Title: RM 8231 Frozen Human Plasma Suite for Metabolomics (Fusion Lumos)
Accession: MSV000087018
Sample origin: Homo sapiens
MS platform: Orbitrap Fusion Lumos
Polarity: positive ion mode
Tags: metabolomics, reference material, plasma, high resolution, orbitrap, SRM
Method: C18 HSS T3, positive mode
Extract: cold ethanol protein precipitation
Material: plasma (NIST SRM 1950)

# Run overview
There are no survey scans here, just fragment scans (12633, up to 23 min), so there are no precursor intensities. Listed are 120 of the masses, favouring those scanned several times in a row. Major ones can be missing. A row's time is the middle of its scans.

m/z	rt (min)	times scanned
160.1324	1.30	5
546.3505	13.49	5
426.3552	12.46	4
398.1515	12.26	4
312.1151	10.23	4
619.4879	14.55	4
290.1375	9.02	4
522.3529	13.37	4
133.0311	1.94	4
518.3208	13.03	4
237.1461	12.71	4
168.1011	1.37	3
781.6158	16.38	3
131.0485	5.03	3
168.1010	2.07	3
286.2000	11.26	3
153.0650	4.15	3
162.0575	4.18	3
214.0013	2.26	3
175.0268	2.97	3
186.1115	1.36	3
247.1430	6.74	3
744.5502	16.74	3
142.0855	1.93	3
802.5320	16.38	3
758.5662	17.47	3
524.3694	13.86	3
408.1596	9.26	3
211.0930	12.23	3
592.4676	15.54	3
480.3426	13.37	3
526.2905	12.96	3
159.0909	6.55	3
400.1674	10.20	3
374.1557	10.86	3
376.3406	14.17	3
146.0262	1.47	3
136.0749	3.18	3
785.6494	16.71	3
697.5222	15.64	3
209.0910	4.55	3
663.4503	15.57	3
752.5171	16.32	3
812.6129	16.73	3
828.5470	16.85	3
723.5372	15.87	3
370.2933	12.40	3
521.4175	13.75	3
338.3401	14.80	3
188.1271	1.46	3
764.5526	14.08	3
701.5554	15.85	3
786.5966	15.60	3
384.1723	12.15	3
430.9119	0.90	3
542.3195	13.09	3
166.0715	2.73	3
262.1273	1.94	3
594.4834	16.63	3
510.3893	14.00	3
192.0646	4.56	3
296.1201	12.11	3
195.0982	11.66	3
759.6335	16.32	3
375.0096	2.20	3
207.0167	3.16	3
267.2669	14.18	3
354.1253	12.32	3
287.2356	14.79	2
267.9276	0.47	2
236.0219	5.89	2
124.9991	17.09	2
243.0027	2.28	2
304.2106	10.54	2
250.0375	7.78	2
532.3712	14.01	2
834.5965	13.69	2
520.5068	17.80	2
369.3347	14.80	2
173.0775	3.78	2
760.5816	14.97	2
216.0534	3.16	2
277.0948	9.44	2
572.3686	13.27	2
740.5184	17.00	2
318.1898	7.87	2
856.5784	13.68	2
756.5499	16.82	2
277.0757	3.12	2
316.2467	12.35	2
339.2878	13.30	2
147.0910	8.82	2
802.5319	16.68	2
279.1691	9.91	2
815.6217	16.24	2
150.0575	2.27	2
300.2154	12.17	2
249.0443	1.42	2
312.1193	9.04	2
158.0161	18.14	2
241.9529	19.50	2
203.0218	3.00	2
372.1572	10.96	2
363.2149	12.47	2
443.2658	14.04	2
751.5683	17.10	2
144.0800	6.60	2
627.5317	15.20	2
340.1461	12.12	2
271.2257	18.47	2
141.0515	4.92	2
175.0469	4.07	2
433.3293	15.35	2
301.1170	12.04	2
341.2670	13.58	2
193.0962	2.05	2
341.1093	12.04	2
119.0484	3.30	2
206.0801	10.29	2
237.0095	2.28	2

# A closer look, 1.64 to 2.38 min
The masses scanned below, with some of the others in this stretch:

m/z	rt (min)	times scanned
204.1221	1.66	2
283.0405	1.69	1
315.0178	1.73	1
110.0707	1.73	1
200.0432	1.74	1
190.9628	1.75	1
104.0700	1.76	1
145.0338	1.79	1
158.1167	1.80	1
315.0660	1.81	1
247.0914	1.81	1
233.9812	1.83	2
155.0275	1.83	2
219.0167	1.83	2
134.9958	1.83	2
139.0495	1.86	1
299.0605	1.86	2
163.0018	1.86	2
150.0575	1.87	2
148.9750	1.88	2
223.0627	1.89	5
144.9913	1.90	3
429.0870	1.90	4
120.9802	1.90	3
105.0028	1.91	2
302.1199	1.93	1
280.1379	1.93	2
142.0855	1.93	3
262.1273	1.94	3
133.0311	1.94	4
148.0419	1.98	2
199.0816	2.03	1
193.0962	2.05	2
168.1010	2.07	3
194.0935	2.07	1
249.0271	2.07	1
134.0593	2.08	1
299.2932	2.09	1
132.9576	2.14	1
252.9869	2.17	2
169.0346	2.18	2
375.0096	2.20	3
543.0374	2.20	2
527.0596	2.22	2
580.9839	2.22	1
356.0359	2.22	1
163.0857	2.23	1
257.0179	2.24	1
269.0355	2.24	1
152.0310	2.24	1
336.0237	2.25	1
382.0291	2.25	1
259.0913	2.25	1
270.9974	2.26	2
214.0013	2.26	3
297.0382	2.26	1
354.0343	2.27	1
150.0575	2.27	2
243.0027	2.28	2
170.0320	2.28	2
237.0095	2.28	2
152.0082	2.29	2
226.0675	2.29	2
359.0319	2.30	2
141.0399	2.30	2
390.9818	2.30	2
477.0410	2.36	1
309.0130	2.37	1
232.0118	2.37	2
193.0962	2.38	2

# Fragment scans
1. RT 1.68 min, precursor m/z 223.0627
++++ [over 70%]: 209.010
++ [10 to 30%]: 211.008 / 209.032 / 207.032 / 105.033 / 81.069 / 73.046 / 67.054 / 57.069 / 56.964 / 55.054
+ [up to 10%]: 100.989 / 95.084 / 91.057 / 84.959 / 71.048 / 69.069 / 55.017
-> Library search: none. Formula: undetermined. Fragments with one fitting formula: 95.084 C7H11+, 81.069 C6H9+, 71.048 C4H7O+, 69.069 C5H9+, 67.054 C5H7+, 57.069 C4H9+, 55.054 C4H7+, 55.017 C3H3O+.

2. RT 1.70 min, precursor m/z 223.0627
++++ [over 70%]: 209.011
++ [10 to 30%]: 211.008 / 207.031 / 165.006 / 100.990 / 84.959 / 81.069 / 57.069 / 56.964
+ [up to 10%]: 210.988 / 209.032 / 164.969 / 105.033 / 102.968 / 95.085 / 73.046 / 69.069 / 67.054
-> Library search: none. Formula: undetermined. Fragments with one fitting formula: 95.085 C7H11+, 81.069 C6H9+, 69.069 C5H9+, 67.054 C5H7+, 57.069 C4H9+.

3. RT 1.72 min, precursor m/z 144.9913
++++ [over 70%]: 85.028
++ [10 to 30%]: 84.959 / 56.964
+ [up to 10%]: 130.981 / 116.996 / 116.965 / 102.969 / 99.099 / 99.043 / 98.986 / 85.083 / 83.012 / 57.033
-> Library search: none. Formula: undetermined.

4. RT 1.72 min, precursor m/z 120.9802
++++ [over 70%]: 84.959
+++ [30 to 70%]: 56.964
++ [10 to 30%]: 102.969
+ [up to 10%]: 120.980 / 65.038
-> Probably not a sample metabolite as such: calcium adduct ion, CaCH5O4+.

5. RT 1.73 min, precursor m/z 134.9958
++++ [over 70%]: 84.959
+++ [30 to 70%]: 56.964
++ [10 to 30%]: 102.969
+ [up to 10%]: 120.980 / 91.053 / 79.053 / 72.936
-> Probably not a sample metabolite as such: calcium adduct ion, CaC2H7O4+.

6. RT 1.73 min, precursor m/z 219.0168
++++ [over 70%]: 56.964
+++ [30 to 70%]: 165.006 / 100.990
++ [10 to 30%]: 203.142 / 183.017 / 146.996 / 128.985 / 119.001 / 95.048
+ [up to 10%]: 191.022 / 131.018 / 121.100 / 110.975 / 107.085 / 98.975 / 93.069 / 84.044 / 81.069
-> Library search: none. Formula: undetermined. Losses from the precursor: C6H10O5 to 56.964.

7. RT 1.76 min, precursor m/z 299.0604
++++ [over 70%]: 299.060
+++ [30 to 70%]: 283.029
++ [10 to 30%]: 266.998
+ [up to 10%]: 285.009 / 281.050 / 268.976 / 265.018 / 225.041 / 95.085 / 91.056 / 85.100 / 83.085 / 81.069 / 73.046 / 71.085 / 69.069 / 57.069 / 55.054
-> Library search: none. Formula: undetermined. Losses from the precursor: H2O to 281.050. Fragments with one fitting formula: 85.100 C6H13+, 71.085 C5H11+, 69.069 C5H9+, 57.069 C4H9+, 55.054 C4H7+.

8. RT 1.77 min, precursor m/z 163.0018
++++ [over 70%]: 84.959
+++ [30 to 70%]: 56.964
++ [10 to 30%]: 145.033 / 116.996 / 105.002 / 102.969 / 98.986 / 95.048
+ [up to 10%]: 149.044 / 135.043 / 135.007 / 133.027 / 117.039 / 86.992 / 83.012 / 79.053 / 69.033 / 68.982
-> Probably not a sample metabolite as such: calcium adduct ion, CaC2H7N2O4+.

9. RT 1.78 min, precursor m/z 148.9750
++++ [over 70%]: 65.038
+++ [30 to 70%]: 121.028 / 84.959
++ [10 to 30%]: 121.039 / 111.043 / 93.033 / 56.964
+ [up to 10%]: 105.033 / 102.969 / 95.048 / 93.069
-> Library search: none. Formula: undetermined. Losses from the precursor: CH2O2 + H2O to 84.959.

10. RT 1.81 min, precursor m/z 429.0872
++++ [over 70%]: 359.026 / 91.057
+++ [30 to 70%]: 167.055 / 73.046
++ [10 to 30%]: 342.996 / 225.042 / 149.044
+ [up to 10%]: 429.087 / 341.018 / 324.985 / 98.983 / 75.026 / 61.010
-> Likely siloxane background ion.

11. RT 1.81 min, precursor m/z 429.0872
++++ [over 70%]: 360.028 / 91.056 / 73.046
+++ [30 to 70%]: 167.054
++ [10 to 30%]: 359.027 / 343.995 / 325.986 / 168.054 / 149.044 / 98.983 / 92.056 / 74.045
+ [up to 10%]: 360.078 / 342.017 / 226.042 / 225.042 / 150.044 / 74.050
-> Likely siloxane background ion. A better scan would help confirm this.

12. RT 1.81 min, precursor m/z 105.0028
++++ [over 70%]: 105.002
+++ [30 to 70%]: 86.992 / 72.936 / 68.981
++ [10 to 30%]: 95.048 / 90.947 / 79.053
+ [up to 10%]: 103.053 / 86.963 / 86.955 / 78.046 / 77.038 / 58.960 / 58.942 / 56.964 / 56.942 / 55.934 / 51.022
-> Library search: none. Formula: undetermined. Losses from the precursor: H2O to 86.992, 2 H2O to 68.981.

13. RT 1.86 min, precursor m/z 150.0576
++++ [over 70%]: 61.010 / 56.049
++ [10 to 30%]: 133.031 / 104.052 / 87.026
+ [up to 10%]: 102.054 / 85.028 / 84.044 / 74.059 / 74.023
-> [M+H]+ of Methionine (C5H11NO2S); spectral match. CSCCC(N)C(=O)O A positional isomer or stereoisomer could give the same spectrum.
Fragment ions: m/z 133.031 C5H9O2S+; m/z 104.052 C4H10NS+; m/z 102.054 C4H8NO2+; m/z 87.026 C4H7S+; m/z 85.028 C4H5O2+; m/z 84.044 C4H6NO+; m/z 74.059 C3H8NO+; m/z 74.023 C2H4NO2+; m/z 61.010 C2H5S+; m/z 56.049 C3H6N+

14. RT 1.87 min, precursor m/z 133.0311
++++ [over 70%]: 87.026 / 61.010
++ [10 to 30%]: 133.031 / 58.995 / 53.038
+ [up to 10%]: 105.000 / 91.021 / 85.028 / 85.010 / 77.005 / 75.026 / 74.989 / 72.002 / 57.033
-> Comes out with scan 13, and the two masses fit one molecule, C5H11NO2S, as [M+H]+ there and [M+H-NH3]+ here. The ion is then C5H9O2S+.
Fragment ions: m/z 133.031 precursor; m/z 105.000 C3H5O2S+; m/z 87.026 C4H7S+; m/z 85.028 C4H5O2+; m/z 85.010 C4H5S+; m/z 77.005 C2H5OS+; m/z 74.989 C2H3OS+; m/z 61.010 C2H5S+; m/z 58.995 C2H3S+; m/z 57.033 C3H5O+; m/z 53.038 C4H5+
Structure candidates for C5H8O2S [M+H]+, most likely first: 3-methylsulfanyloxolan-2-one, CSC1CCOC1=O 0.42; not listed 0.58

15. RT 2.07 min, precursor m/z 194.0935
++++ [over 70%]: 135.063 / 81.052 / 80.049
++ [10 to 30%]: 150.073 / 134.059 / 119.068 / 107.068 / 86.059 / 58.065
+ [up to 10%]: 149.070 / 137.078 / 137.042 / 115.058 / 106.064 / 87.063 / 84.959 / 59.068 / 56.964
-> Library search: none. Formula: undetermined. Fragments with one fitting formula: 106.064 C7H8N+, 86.059 C4H8NO+, 80.049 C5H6N+, 58.065 C3H8N+.

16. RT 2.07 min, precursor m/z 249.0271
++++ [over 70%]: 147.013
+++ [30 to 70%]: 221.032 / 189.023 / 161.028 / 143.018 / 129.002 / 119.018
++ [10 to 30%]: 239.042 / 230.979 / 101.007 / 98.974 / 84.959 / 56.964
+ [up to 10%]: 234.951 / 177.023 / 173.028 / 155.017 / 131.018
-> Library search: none. Formula: undetermined. Losses from the precursor: CO to 221.032.

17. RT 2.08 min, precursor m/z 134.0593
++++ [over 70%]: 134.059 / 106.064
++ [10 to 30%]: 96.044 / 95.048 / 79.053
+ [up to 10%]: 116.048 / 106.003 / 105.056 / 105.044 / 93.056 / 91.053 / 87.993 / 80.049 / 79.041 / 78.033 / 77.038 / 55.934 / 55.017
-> The ion is C8H8NO+. May be an in-source fragment.
Fragment ions: m/z 134.059 precursor; m/z 116.048 C8H6N+; m/z 106.064 C7H8N+; m/z 96.044 C5H6NO+; m/z 95.048 C6H7O+; m/z 93.056 C6H7N+•; m/z 80.049 C5H6N+; m/z 79.053 C6H7+; m/z 78.033 C5H4N+; m/z 77.038 C6H5+; m/z 55.017 C3H3O+

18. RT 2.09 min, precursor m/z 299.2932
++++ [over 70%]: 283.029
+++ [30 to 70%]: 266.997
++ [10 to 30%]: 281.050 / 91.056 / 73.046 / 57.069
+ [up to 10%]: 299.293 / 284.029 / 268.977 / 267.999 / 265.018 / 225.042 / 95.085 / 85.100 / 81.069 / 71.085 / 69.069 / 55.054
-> C19H39O2+; most likely C19H38O2 as [M+H]+. No structure assigned.

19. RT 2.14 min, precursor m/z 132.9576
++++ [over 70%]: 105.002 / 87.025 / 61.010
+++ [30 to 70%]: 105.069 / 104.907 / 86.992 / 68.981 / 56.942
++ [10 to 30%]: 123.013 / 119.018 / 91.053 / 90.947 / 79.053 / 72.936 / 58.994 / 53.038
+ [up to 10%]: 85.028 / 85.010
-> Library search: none. Formula: undetermined. Losses from the precursor: C2H2O to 90.947, C2H4O2 to 72.936.

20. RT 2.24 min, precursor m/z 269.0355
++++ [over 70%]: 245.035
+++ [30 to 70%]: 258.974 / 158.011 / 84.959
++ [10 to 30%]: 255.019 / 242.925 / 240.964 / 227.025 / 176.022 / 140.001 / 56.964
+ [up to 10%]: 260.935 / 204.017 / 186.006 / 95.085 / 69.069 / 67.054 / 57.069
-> Probably not a sample metabolite as such: calcium adduct ion, CaC7H17O6S+.

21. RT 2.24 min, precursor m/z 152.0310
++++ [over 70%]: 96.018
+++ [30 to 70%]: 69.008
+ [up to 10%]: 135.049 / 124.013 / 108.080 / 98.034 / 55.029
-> [M+Na]+ of C5H7NO3; best candidate, uncertain: Pyroglutamic acid, O=C1CCC(C(=O)O)N1. This ion alone may not settle the call.

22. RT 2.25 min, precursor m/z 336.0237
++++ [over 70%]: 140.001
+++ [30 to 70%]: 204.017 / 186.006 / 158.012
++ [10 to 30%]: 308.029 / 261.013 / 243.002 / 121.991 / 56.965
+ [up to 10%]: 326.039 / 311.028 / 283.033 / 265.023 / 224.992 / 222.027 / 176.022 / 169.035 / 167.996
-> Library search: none. Formula: undetermined. Losses from the precursor: CO to 308.029.

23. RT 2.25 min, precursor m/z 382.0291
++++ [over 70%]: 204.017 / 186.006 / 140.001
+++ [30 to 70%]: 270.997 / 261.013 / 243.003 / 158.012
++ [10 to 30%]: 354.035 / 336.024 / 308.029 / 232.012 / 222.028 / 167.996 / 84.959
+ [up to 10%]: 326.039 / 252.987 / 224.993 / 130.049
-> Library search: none. Formula: undetermined. Losses from the precursor: CH2O2 to 336.024. Fragments with one fitting formula: 130.049 C5H8NO3+.

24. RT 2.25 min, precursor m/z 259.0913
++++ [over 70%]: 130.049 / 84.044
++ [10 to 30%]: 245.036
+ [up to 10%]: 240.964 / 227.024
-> Appears at about the same time as scan 21, and the two masses fit one molecule, C5H7NO3, as [M+Na]+ there and [2M+H]+ here. That would make the ion C10H15N2O6+.
Fragment ions: m/z 130.049 C5H8NO3+; m/z 84.044 C4H6NO+

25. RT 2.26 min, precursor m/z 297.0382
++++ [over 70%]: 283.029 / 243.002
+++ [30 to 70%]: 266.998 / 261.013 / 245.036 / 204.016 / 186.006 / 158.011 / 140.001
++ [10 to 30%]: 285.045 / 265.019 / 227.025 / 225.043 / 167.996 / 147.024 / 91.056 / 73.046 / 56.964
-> Probably not a sample metabolite as such: calcium adduct ion, CaC10H13N2O6+. A better scan would help confirm this.

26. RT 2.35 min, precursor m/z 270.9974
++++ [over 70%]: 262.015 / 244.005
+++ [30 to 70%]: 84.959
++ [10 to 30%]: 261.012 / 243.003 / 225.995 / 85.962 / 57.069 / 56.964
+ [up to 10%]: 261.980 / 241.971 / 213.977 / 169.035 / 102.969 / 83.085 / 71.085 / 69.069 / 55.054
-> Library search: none. Formula: undetermined. Losses from the precursor: CO to 243.003. Fragments with one fitting formula: 69.069 C5H9+, 57.069 C4H9+, 55.054 C4H7+.

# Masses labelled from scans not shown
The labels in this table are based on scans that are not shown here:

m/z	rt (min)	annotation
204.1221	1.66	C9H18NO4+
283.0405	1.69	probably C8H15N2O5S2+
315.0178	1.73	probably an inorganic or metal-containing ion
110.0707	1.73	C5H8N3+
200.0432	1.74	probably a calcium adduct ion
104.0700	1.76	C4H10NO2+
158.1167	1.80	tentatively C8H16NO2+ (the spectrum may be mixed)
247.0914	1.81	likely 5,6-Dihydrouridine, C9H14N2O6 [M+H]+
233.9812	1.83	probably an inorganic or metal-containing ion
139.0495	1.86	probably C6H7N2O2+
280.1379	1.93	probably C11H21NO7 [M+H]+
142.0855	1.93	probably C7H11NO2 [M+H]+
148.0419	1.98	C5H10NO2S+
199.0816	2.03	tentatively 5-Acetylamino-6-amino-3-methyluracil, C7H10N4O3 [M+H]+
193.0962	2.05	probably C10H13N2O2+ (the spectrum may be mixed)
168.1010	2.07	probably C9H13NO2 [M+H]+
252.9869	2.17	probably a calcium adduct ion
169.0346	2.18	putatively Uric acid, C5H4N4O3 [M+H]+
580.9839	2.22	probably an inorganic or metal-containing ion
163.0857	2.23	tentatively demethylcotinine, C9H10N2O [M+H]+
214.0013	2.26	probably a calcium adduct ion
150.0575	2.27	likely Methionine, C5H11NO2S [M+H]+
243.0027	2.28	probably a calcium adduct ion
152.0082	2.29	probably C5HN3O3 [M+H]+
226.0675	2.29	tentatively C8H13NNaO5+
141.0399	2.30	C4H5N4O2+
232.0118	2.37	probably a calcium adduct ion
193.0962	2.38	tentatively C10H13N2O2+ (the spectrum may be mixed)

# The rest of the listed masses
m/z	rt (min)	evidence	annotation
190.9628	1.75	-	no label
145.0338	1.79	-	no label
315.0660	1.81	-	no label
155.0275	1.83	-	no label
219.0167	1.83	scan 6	no label
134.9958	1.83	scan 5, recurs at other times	probably a calcium adduct ion (perhaps background, or a peak's tail)
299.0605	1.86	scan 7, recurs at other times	no label (perhaps background, or a peak's tail)
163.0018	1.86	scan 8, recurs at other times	probably a calcium adduct ion (perhaps background, or a peak's tail)
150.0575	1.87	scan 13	putatively Methionine, C5H11NO2S [M+H]+
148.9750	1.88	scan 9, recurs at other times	no label (perhaps background, or a peak's tail)
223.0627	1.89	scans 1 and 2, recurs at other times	no label (perhaps background, or a peak's tail)
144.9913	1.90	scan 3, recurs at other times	no label (perhaps background, or a peak's tail)
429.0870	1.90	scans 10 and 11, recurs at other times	probably a siloxane background ion (perhaps background, or a peak's tail)
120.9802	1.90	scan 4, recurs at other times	probably a calcium adduct ion (perhaps background, or a peak's tail)
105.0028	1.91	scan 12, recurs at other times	no label (perhaps background, or a peak's tail)
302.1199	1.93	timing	probably [M+Na]+ of the molecule that gives 280.1379 (C11H21NO7)
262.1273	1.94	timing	probably [M+H-H2O]+ of the molecule that gives 280.1379 (C11H21NO7)
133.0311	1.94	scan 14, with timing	probably [M+H-NH3]+ of the molecule that gives 150.0575 (putatively Methionine)
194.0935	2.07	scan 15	no label
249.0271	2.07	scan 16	no label
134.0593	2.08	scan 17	C8H8NO+
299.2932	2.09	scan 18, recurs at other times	probably C19H38O2 [M+H]+ (perhaps background, or a peak's tail)
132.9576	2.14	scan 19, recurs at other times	no label (perhaps background, or a peak's tail)
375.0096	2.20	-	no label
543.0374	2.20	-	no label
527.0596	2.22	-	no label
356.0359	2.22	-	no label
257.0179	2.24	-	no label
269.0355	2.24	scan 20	probably a calcium adduct ion
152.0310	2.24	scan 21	tentatively Pyroglutamic acid, C5H7NO3 [M+Na]+
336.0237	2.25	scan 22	no label
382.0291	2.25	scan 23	no label
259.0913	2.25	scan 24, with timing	probably [2M+H]+ of the molecule that gives 152.0310 (tentatively Pyroglutamic acid)
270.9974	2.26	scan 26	no label
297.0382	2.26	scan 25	probably a calcium adduct ion
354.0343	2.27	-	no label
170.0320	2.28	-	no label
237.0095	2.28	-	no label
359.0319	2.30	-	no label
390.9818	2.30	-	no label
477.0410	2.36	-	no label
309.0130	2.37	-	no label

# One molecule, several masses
- At 1.87 min, 2 masses probably come from one molecule, putatively Methionine (C5H11NO2S): 150.0575 [M+H]+ and 133.0311 [M+H-NH3]+.
- At 1.93 min, 3 masses probably come from one molecule, C11H21NO7: 280.1379 [M+H]+, 302.1199 [M+Na]+ and 262.1273 [M+H-H2O]+.
- At 2.24 min, 2 masses probably come from one molecule, tentatively Pyroglutamic acid (C5H7NO3): 152.0310 [M+Na]+ and 259.0913 [2M+H]+.